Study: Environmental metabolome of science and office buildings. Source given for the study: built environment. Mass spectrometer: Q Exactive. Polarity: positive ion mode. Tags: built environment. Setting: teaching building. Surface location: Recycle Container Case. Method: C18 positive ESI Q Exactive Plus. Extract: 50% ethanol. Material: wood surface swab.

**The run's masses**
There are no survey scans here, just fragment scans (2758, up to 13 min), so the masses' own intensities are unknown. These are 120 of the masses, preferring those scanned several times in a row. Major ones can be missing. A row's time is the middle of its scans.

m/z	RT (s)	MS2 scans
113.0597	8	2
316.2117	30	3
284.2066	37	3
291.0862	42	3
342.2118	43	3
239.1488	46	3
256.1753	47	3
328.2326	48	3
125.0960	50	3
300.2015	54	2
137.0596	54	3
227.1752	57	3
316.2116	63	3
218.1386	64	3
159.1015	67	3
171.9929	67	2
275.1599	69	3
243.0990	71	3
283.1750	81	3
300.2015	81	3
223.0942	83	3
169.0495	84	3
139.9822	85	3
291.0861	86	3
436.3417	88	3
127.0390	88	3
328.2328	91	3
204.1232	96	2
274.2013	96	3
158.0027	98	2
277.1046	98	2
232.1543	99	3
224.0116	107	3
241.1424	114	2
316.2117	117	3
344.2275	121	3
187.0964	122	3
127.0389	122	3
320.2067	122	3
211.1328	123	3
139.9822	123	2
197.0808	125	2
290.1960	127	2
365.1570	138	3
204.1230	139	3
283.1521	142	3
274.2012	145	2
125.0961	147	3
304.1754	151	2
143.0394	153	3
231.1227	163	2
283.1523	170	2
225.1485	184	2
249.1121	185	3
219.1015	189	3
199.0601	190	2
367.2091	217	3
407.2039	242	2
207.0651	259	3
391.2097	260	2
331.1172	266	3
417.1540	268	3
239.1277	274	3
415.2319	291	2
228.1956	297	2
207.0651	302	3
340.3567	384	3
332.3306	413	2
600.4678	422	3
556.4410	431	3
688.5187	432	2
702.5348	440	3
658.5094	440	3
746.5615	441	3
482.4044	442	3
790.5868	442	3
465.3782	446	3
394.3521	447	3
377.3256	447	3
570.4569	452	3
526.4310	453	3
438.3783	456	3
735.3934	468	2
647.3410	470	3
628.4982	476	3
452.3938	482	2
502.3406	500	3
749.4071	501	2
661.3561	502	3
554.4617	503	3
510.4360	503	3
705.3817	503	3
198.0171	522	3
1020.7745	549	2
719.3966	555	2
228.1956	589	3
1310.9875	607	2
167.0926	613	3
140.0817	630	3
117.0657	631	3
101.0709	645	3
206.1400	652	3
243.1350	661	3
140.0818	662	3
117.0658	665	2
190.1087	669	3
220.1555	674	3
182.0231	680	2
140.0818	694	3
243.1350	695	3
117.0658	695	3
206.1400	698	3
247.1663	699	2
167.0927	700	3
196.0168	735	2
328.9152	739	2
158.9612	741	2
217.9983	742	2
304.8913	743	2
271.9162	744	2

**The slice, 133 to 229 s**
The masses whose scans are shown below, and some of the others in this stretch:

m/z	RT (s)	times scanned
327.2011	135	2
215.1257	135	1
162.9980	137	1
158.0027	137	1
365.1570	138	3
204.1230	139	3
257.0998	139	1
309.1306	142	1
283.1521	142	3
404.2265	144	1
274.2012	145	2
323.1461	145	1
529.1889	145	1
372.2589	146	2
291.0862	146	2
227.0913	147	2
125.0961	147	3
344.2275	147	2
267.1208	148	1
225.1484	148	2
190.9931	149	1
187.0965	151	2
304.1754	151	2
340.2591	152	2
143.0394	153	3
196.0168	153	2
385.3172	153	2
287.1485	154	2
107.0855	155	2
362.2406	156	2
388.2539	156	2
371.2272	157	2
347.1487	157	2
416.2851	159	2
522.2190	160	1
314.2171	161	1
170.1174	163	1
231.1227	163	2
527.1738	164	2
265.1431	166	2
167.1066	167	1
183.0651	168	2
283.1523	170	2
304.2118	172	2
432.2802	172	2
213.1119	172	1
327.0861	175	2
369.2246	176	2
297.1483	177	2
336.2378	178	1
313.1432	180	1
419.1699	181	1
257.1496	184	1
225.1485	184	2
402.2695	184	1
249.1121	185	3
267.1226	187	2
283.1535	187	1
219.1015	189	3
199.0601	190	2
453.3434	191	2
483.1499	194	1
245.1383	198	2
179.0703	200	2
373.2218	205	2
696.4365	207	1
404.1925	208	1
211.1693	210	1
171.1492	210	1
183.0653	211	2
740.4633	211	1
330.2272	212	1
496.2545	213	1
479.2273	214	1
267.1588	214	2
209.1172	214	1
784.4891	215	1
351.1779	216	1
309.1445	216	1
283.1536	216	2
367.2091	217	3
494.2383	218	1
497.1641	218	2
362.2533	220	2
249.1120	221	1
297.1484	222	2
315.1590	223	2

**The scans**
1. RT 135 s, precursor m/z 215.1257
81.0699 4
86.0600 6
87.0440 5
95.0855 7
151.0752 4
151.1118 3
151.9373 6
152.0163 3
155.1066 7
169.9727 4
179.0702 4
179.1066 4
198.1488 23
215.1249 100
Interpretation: Ion formula probably C9H20NaO4+. Another ion of the same compound would help confirm this.

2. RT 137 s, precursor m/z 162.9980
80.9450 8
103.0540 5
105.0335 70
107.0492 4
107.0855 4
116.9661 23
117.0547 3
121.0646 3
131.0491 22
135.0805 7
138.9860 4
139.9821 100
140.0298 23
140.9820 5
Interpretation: Likely inorganic or metal-containing ion. This scan alone may not settle the call.

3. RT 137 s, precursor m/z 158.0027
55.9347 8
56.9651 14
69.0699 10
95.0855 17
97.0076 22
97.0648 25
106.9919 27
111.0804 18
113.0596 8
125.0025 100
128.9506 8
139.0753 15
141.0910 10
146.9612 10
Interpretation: No annotation.

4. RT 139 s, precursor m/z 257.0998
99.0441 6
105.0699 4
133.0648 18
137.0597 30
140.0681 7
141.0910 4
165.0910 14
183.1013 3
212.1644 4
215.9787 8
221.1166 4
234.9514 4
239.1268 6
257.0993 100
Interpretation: Ion formula probably C10H18NaO6+. Another ion of the same compound would help confirm this.
Assigned peaks: 257.0993 C10H18NaO6+ precursor; 183.1013 C10H15O3+; 165.0910 C10H13O2+; 141.0910 C8H13O2+; 137.0597 C8H9O2+; 133.0648 C9H9O+; 105.0699 C8H9+; 99.0441 C5H7O2+

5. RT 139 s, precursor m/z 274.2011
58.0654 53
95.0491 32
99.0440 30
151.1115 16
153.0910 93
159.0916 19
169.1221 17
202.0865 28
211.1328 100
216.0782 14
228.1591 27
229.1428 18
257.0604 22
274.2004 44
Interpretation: Ion formula probably C14H28NO4+.
Assigned peaks: 274.2004 C14H28NO4+ precursor; 229.1428 C12H21O4+; 228.1591 C12H22NO3+; 211.1328 C12H19O3+; 169.1221 C10H17O2+; 99.0440 C5H7O2+; 95.0491 C6H7O+

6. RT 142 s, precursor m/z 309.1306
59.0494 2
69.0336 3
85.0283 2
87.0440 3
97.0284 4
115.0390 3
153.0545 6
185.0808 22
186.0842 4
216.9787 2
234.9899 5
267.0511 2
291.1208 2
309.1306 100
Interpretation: Likely formula C14H22O6 ([M+Na]+, ion C14H22NaO6+).
Assigned peaks: 309.1306 C14H22NaO6+ precursor; 291.1208 C14H20NaO5+; 185.0808 C9H13O4+; 153.0545 C8H9O3+; 115.0390 C5H7O3+; 97.0284 C5H5O2+; 87.0440 C4H7O2+; 85.0283 C4H5O2+; 69.0336 C4H5O+; 59.0494 C3H7O+

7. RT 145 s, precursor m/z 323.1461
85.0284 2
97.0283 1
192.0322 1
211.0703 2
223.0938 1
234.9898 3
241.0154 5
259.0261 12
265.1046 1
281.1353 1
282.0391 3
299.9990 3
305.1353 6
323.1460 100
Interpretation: Likely formula C15H24O6 ([M+Na]+, ion C15H24NaO6+).

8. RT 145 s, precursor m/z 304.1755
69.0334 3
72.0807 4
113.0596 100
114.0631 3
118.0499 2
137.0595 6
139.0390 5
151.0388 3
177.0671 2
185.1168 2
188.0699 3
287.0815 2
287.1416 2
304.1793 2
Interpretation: Likely C=C(C)C(=O)OCCOCCOCCOC(=O)C(=C)C (C14H22O6, [M+NH4]+).
Ranked candidates for C14H22O6 [M+NH4]+: C=C(C)C(=O)OCCOCCOCCOC(=O)C(=C)C: 73%; not listed: 27%
Assigned peaks: 139.0390 C7H7O3+; 137.0595 C8H9O2+; 113.0596 C6H9O2+ from *CCOC(=O)C(=C)C

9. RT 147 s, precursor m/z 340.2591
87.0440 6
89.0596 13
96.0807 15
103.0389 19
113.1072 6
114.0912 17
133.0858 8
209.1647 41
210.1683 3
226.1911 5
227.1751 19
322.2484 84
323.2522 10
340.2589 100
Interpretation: Likely formula C18H33N3O3 ([M+H]+, ion C18H34N3O3+).
Ranked candidates: O=C1CCCCCNC(=O)CCCCCNC(=O)CCCCCN1 as [M+H]+: 47%; 6-[6-(6-aminohexanoylamino)hexanoylamino]hexanoic acid, NCCCCCC(=O)NCCCCCC(=O)NCCCCCC(=O)O as [M+H-H2O]+: 9%; not listed: 44%
Assigned peaks: 340.2589 C18H34N3O3+ precursor; 322.2484 C18H32N3O2+; 227.1751 C12H23N2O2+; 226.1911 C12H24N3O+; 209.1647 C12H21N2O+; 114.0912 C6H12NO+; 113.1072 C6H13N2+; 103.0389 C4H7O3+; 96.0807 C6H10N+; 87.0440 C4H7O2+

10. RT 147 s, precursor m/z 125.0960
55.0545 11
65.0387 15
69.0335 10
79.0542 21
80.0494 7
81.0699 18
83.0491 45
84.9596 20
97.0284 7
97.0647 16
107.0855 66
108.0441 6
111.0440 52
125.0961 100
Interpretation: Likely formula C8H12O ([M+H]+, ion C8H13O+).
Assigned peaks: 125.0961 C8H13O+ precursor; 107.0855 C8H11+; 97.0647 C6H9O+; 83.0491 C5H7O+; 81.0699 C6H9+; 79.0542 C6H7+; 69.0335 C4H5O+; 65.0387 C5H5+; 55.0545 C4H7+

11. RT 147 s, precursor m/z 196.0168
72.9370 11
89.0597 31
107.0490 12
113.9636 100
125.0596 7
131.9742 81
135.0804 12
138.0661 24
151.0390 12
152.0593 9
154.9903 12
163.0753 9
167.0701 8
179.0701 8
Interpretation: Probably not a sample metabolite as such: iron adduct ion, FeC6H10N3O+.

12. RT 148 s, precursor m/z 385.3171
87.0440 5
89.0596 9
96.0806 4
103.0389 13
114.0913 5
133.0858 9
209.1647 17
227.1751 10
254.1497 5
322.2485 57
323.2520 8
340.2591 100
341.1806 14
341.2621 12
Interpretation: Ranked ion formulas (unconfirmed): C20H41N4O3+, score 0.25. Neutral losses: C2H7N to 340.2591. By mass alone: 133.0858 C6H13O3+, 103.0389 C4H7O3+, 89.0596 C4H9O2+, 87.0440 C4H7O2+.

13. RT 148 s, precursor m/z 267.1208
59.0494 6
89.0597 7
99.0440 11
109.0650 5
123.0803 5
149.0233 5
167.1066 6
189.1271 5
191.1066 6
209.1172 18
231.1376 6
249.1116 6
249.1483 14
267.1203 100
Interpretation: Likely formula C12H20O5 ([M+Na]+, ion C12H20NaO5+).
Assigned peaks: 267.1203 C12H20NaO5+ precursor; 209.1172 C12H17O3+; 191.1066 C12H15O2+; 167.1066 C10H15O2+; 123.0803 C8H11O+; 109.0650 C7H9O+; 99.0440 C5H7O2+; 89.0597 C4H9O2+; 59.0494 C3H7O+

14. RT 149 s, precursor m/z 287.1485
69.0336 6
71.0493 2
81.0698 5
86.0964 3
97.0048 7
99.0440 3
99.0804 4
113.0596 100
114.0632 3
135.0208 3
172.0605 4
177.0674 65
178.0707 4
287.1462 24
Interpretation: Elutes with scan 8, and the two masses fit one molecule, C14H22O6, as [M+NH4]+ there and [M+H]+ here. Tentatively C=C(C)C(=O)OCCOCCOCCOC(=O)C(=C)C (C14H22O6, [M+H]+). This scan alone may not settle the call.
Ranked candidates for C14H22O6 [M+H]+: C=C(C)C(=O)OCCOCCOCCOC(=O)C(=C)C: 62%; not listed: 38%
Assigned peaks: 287.1462 C14H23O6+ precursor; 113.0596 C6H9O2+; 81.0698 C6H9+; 69.0336 C4H5O+

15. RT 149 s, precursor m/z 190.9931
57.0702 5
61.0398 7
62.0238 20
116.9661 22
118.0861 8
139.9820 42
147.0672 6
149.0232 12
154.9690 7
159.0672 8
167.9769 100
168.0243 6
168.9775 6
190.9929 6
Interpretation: Likely inorganic or metal-containing ion.

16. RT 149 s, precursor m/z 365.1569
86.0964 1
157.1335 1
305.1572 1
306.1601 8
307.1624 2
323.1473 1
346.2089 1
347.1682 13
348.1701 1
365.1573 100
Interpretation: Ion formula probably C17H26NaO7+. This scan alone may not settle the call.

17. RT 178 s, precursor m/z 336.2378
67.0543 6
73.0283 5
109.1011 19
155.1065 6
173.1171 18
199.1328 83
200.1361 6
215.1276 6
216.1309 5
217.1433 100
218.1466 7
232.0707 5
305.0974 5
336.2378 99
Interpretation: Ion formula probably C16H34NO6+.
Assigned peaks: 336.2378 C16H34NO6+ precursor; 217.1433 C11H21O4+; 173.1171 C9H17O3+; 155.1065 C9H15O2+; 109.1011 C8H13+; 73.0283 C3H5O2+; 67.0543 C5H7+

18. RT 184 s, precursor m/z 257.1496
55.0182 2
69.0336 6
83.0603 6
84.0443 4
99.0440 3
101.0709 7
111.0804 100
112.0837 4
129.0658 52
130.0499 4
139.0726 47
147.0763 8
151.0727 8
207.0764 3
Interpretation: Likely formula C12H20N2O4 ([M+H]+, ion C12H21N2O4+).
Ranked candidates for C12H20N2O4 [M+H]+: N(2)-[(2E)-3-methylhex-2-enoyl]-glutamine, CCCC(C)=CC(=O)NC(CCC(N)=O)C(=O)O: 17%; not listed: 83%
Assigned peaks: 147.0763 C5H11N2O3+; 130.0499 C5H8NO3+; 129.0658 C5H9N2O2+; 111.0804 C7H11O+; 101.0709 C4H9N2O+; 83.0603 C4H7N2+; 69.0336 C4H5O+

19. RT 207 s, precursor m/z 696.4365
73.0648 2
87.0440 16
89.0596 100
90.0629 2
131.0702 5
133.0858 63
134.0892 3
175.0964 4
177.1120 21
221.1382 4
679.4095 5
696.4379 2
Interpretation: Likely HO-PEG15-OH, OCCOCCOCCOCCOCCOCCOCCOCCOCCOCCOCCOCCOCCOCCOCCO (C30H62O16, [M+NH4]+).
Ranked candidates for C30H62O16 [M+NH4]+: HO-PEG15-OH, OCCOCCOCCOCCOCCOCCOCCOCCOCCOCCOCCOCCOCCOCCOCCO: 89%; not listed: 11%
Assigned peaks: 696.4379 C30H66NO16+ precursor; 679.4095 C30H63O16+; 221.1382 C10H21O5+ from *CCOCCOCCOCCOCCO; 177.1120 C8H17O4+ from *CCOCCOCCOCCO; 133.0858 C6H13O3+ from *CCOCCOCCO; 131.0702 C6H11O3+; 89.0596 C4H9O2+ from *CCOCCO; 87.0440 C4H7O2+

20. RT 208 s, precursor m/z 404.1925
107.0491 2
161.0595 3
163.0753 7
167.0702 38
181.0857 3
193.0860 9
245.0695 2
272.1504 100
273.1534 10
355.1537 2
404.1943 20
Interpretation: Likely formula C19H25N5O5 ([M+H]+, ion C19H26N5O5+).
Ranked candidates for C19H25N5O5 [M+H]+: CCCCCC(=O)Cc1cnc2c3ncn(C4OC(CO)C(O)C4O)c3ncn12 (in silico): 18%; Nc1nc(C#CCCCC2(O)CCC2)nc2c1ncn2C1OC(CO)C(O)C1O: 3%; not listed: 79%
Assigned peaks: 404.1943 C19H26N5O5+ precursor; 272.1504 C14H18N5O+; 193.0860 C11H13O3+; 167.0702 C9H11O3+; 163.0753 C10H11O2+

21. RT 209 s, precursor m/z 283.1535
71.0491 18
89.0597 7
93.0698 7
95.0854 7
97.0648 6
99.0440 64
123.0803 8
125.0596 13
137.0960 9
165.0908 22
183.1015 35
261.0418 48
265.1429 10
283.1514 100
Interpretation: Neutral losses: H2O to 265.1429, C6H10O4 to 137.0960. By mass alone: 137.0960 C9H13O+, 125.0596 C7H9O2+, 123.0803 C8H11O+, 99.0440 C5H7O2+, 97.0648 C6H9O+, 95.0854 C7H11+, 93.0698 C7H9+, 89.0597 C4H9O2+, 71.0491 C4H7O+.

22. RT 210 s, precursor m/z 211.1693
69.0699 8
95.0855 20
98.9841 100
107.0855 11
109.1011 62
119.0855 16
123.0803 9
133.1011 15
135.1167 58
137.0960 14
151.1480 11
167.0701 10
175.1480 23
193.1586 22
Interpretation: The ion is C13H23O2+. May be an in-source fragment.
Assigned peaks: 193.1586 C13H21O+; 175.1480 C13H19+; 151.1480 C11H19+; 137.0960 C9H13O+; 135.1167 C10H15+; 133.1011 C10H13+; 123.0803 C8H11O+; 109.1011 C8H13+; 107.0855 C8H11+; 95.0855 C7H11+; 69.0699 C5H9+

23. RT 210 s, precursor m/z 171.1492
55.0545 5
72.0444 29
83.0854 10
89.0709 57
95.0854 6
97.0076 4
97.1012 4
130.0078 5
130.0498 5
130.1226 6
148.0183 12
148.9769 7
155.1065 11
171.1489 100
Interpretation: Likely formula C9H18N2O ([M+H]+, ion C9H19N2O+).
Ranked candidates for C9H18N2O [M+H]+: 3-Cyclohexyl-1,1-dimethylurea, CN(C)C(=O)NC1CCCCC1: 47%; not listed: 53%
Assigned peaks: 171.1489 C9H19N2O+ precursor; 130.1226 C7H16NO+; 97.1012 C7H13+; 95.0854 C7H11+; 89.0709 C3H9N2O+; 83.0854 C6H11+; 72.0444 C3H6NO+; 55.0545 C4H7+

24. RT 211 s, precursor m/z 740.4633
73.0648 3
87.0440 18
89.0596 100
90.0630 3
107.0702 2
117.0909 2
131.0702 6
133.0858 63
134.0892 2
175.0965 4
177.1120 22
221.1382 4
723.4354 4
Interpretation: Likely HO-PEG16-OH, OCCOCCOCCOCCOCCOCCOCCOCCOCCOCCOCCOCCOCCOCCOCCOCCO (C32H66O17, [M+NH4]+). Class: Organooxygen compounds.
Ranked candidates for C32H66O17 [M+NH4]+: HO-PEG16-OH, OCCOCCOCCOCCOCCOCCOCCOCCOCCOCCOCCOCCOCCOCCOCCOCCO: 84%; not listed: 16%
Assigned peaks: 221.1382 C10H21O5+ from *CCOCCOCCOCCOCCO; 177.1120 C8H17O4+ from *CCOCCOCCOCCO; 175.0965 C8H15O4+; 133.0858 C6H13O3+ from *CCOCCOCCO; 131.0702 C6H11O3+; 89.0596 C4H9O2+ from *CCOCCO; 87.0440 C4H7O2+

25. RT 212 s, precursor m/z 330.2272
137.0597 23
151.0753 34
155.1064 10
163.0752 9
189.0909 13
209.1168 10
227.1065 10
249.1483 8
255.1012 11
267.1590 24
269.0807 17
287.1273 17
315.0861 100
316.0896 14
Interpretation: Likely formula C17H28O5 ([M+NH4]+, ion C17H32NO5+). Much of the strong signal is not assigned to this ion.

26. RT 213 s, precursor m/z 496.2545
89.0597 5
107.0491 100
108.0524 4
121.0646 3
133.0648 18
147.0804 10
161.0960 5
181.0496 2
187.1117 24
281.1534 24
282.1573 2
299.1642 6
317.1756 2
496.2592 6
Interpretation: [M+NH4]+ of C25H34O9; a weak lead is OCC1OC(OC(CCc2ccc(O)cc2)CC(O)CCc2ccc(O)cc2)C(O)C(O)C1O or something close to it.
Assigned peaks: 496.2592 C25H38NO9+ precursor; 299.1642 C19H23O3+; 187.1117 C13H15O+; 161.0960 C11H13O+; 147.0804 C10H11O+; 133.0648 C9H9O+; 107.0491 C7H7O+; 89.0597 C4H9O2+

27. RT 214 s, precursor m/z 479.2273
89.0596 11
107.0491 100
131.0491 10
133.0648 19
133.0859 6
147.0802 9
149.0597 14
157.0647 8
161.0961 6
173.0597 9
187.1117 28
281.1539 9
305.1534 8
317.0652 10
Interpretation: Appears at about the same time as scan 26, and together they fit one molecule, C25H34O9, as [M+NH4]+ there and [M+H]+ here. [M+H]+ of C25H34O9; a weak lead is OCC1OC(OC(CCc2ccc(O)cc2)CC(O)CCc2ccc(O)cc2)C(O)C(O)C1O or something close to it.
Ranked candidates for C25H34O9 [M+H]+: OCC1OC(OC(CCc2ccc(O)cc2)CC(O)CCc2ccc(O)cc2)C(O)C(O)C1O: 19%; not listed: 81%
Assigned peaks: 281.1539 C19H21O2+; 187.1117 C13H15O+; 173.0597 C11H9O2+; 161.0961 C11H13O+; 157.0647 C11H9O+; 149.0597 C9H9O2+; 147.0802 C10H11O+; 133.0859 C6H13O3+; 133.0648 C9H9O+; 131.0491 C9H7O+; 107.0491 C7H7O+; 89.0596 C4H9O2+

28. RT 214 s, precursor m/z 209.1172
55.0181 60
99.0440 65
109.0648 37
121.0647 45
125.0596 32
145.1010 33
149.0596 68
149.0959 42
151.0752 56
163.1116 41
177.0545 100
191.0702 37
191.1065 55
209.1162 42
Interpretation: The ion is C12H17O3+.
Assigned peaks: 209.1162 C12H17O3+ precursor; 191.1065 C12H15O2+; 163.1116 C11H15O+; 151.0752 C9H11O2+; 149.0959 C10H13O+; 149.0596 C9H9O2+; 145.1010 C11H13+; 125.0596 C7H9O2+; 121.0647 C8H9O+; 109.0648 C7H9O+; 99.0440 C5H7O2+; 55.0181 C3H3O+

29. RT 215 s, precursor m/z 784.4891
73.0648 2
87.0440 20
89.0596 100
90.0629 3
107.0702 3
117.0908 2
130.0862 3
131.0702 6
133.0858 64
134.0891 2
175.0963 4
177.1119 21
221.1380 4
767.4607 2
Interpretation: Likely HO-PEG17-OH, OCCOCCOCCOCCOCCOCCOCCOCCOCCOCCOCCOCCOCCOCCOCCOCCOCCO (C34H70O18, [M+NH4]+). Class: Organooxygen compounds.
Ranked candidates for C34H70O18 [M+NH4]+: HO-PEG17-OH, OCCOCCOCCOCCOCCOCCOCCOCCOCCOCCOCCOCCOCCOCCOCCOCCOCCO: 87%; not listed: 13%
Assigned peaks: 177.1119 C8H17O4+ from *CCOCCOCCOCCO; 133.0858 C6H13O3+ from *CCOCCOCCO; 131.0702 C6H11O3+; 89.0596 C4H9O2+ from *CCOCCO; 87.0440 C4H7O2+

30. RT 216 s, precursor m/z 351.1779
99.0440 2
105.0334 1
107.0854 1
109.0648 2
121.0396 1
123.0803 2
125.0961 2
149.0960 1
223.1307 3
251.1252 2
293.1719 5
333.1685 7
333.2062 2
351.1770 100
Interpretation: Ion formula probably C17H28NaO6+.
Assigned peaks: 351.1770 C17H28NaO6+ precursor; 293.1719 C15H26NaO4+; 251.1252 C12H20NaO4+; 223.1307 C11H20NaO3+; 149.0960 C10H13O+; 125.0961 C8H13O+; 123.0803 C8H11O+; 109.0648 C7H9O+; 107.0854 C8H11+; 105.0334 C7H5O+; 99.0440 C5H7O2+

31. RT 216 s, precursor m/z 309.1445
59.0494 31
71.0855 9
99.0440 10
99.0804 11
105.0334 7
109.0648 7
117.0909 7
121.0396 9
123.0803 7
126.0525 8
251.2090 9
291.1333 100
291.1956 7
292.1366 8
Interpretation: Likely formula C15H20N2O5 ([M+H]+, ion C15H21N2O5+).
Assigned peaks: 291.1333 C15H19N2O4+; 123.0803 C8H11O+; 121.0396 C6H5N2O+; 117.0909 C6H13O2+; 109.0648 C7H9O+; 105.0334 C7H5O+; 99.0804 C6H11O+; 99.0440 C5H7O2+; 71.0855 C5H11+; 59.0494 C3H7O+

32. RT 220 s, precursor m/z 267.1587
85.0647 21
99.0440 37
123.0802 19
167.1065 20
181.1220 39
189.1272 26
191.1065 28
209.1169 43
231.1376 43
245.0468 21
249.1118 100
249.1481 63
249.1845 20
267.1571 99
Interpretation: Neutral losses: H2O to 249.1481, 2 H2O to 231.1376. By mass alone: 123.0802 C8H11O+, 99.0440 C5H7O2+, 85.0647 C5H9O+.

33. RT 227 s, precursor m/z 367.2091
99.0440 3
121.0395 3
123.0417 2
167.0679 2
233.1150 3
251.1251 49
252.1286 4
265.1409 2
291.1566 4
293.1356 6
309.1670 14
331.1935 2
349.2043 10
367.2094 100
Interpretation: Likely formula C18H32O6 ([M+Na]+, ion C18H32NaO6+).
Assigned peaks: 367.2094 C18H32NaO6+ precursor; 309.1670 C15H26NaO5+; 293.1356 C14H22NaO5+; 291.1566 C15H24NaO4+; 265.1409 C13H22NaO4+; 251.1251 C12H20NaO4+; 233.1150 C12H18NaO3+; 167.0679 C7H12NaO3+; 99.0440 C5H7O2+

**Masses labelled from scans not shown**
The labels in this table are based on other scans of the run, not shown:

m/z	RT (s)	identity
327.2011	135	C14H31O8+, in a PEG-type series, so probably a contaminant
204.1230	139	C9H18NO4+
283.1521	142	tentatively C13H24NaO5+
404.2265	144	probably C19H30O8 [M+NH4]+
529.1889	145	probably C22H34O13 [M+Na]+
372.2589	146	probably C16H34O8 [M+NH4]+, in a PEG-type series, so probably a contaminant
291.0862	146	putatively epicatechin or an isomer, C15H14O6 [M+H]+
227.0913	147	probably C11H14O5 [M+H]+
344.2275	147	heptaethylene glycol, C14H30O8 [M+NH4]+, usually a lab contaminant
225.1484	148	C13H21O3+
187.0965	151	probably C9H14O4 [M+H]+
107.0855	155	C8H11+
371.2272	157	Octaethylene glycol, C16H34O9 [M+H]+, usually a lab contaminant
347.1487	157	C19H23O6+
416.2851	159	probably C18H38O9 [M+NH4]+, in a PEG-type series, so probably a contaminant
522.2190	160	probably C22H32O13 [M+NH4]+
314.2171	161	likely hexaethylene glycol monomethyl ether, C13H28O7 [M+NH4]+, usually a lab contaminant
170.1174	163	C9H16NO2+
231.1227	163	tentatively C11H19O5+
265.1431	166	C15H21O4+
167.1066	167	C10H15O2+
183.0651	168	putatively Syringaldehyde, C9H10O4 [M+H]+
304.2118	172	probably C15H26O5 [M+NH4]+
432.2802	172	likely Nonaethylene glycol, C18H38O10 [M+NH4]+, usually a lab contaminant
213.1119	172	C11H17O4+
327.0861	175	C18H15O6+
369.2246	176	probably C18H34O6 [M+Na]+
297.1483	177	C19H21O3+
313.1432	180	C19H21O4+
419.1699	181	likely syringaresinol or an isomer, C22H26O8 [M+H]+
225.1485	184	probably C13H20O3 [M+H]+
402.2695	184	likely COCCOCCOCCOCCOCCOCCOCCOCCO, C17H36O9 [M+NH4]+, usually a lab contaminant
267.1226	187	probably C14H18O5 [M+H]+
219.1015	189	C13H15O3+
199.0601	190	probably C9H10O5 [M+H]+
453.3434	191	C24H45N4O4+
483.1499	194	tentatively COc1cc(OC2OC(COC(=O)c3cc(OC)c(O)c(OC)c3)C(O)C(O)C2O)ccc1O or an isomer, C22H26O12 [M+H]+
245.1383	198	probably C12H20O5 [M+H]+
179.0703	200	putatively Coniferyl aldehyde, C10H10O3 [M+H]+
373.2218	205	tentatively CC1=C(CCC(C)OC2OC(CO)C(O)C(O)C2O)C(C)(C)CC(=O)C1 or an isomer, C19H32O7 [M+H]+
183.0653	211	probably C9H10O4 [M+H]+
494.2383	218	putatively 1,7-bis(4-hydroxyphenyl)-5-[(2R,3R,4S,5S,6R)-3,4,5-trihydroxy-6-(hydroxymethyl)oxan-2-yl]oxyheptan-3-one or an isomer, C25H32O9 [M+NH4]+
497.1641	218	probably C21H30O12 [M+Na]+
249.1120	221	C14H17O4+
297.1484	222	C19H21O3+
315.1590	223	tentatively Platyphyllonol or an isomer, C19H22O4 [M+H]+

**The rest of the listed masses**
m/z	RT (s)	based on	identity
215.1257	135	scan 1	tentatively C9H20NaO4+
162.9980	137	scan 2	probably an inorganic or metal-containing ion
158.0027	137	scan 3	unlabelled
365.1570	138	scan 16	tentatively C17H26NaO7+
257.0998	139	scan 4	tentatively C10H18NaO6+
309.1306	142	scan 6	probably C14H22O6 [M+Na]+
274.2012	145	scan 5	tentatively C14H28NO4+
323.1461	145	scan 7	probably C15H24O6 [M+Na]+
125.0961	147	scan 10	probably C8H12O [M+H]+
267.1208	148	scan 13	probably C12H20O5 [M+Na]+
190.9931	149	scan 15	probably an inorganic or metal-containing ion
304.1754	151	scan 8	likely C=C(C)C(=O)OCCOCCOCCOC(=O)C(=C)C, C14H22O6 [M+NH4]+, usually a lab contaminant
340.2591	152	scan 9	probably C18H33N3O3 [M+H]+
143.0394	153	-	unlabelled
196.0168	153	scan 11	probably an iron adduct ion
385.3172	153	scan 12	unlabelled
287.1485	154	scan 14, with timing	probably [M+H]+ of the molecule that gives 304.1754 (likely C=C(C)C(=O)OCCOCCOCCOC(=O)C(=C)C), usually a lab contaminant
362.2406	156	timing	probably [M+Na]+ of the molecule that gives 340.2591 (C18H33N3O3)
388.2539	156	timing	probably [M+NH4]+ of the molecule that gives 371.2272 (Octaethylene glycol), usually a lab contaminant
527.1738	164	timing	probably [M+Na]+ of the molecule that gives 522.2190 (C22H32O13)
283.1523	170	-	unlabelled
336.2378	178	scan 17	tentatively C16H34NO6+
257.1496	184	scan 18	probably C12H20N2O4 [M+H]+
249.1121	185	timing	probably [M+H-H2O]+ of the molecule that gives 267.1226 (C14H18O5)
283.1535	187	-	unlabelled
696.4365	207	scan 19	likely HO-PEG15-OH, C30H62O16 [M+NH4]+, usually a lab contaminant
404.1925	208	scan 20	probably C19H25N5O5 [M+H]+
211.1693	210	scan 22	C13H23O2+
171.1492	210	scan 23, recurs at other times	probably C9H18N2O [M+H]+ (perhaps background, or a peak's tail)
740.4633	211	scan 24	likely HO-PEG16-OH, C32H66O17 [M+NH4]+, usually a lab contaminant
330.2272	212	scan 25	probably C17H28O5 [M+NH4]+ (the spectrum may be mixed)
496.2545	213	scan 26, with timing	probably [M+NH4]+ of the molecule that gives 479.2273 (C25H34O9)
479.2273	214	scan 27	tentatively OCC1OC(OC(CCc2ccc(O)cc2)CC(O)CCc2ccc(O)cc2)C(O)C(O)C1O or an isomer, C25H34O9 [M+H]+
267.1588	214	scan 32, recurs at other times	unlabelled (perhaps background, or a peak's tail)
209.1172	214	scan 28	C12H17O3+
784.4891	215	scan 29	likely HO-PEG17-OH, C34H70O18 [M+NH4]+, usually a lab contaminant
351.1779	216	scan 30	tentatively C17H28NaO6+
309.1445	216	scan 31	probably C15H20N2O5 [M+H]+
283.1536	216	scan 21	unlabelled
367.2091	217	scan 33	probably C18H32O6 [M+Na]+
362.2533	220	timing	probably [M+NH4]+ of the molecule that gives 367.2091 (C18H32O6)

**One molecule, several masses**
- At 151 s, 2 masses probably come from one molecule, likely C=C(C)C(=O)OCCOCCOCCOC(=O)C(=C)C (C14H22O6), usually a lab contaminant: 304.1754 [M+NH4]+ and 287.1485 [M+H]+.
- At 152 s, 2 masses probably come from one molecule, C18H33N3O3: 340.2591 [M+H]+ and 362.2406 [M+Na]+.
- At 157 s, 2 masses probably come from one molecule, Octaethylene glycol (C16H34O9), usually a lab contaminant: 371.2272 [M+H]+ and 388.2539 [M+NH4]+.
- At 160 s, 2 masses probably come from one molecule, C22H32O13: 522.2190 [M+NH4]+ and 527.1738 [M+Na]+.
- At 187 s, 2 masses probably come from one molecule, C14H18O5: 267.1226 [M+H]+ and 249.1121 [M+H-H2O]+.
- At 214 s, 2 masses probably come from one molecule, tentatively OCC1OC(OC(CCc2ccc(O)cc2)CC(O)CCc2ccc(O)cc2)C(O)C(O)C1O or an isomer (C25H34O9): 479.2273 [M+H]+ and 496.2545 [M+NH4]+.
- At 217 s, 2 masses probably come from one molecule, C18H32O6: 367.2091 [M+Na]+ and 362.2533 [M+NH4]+.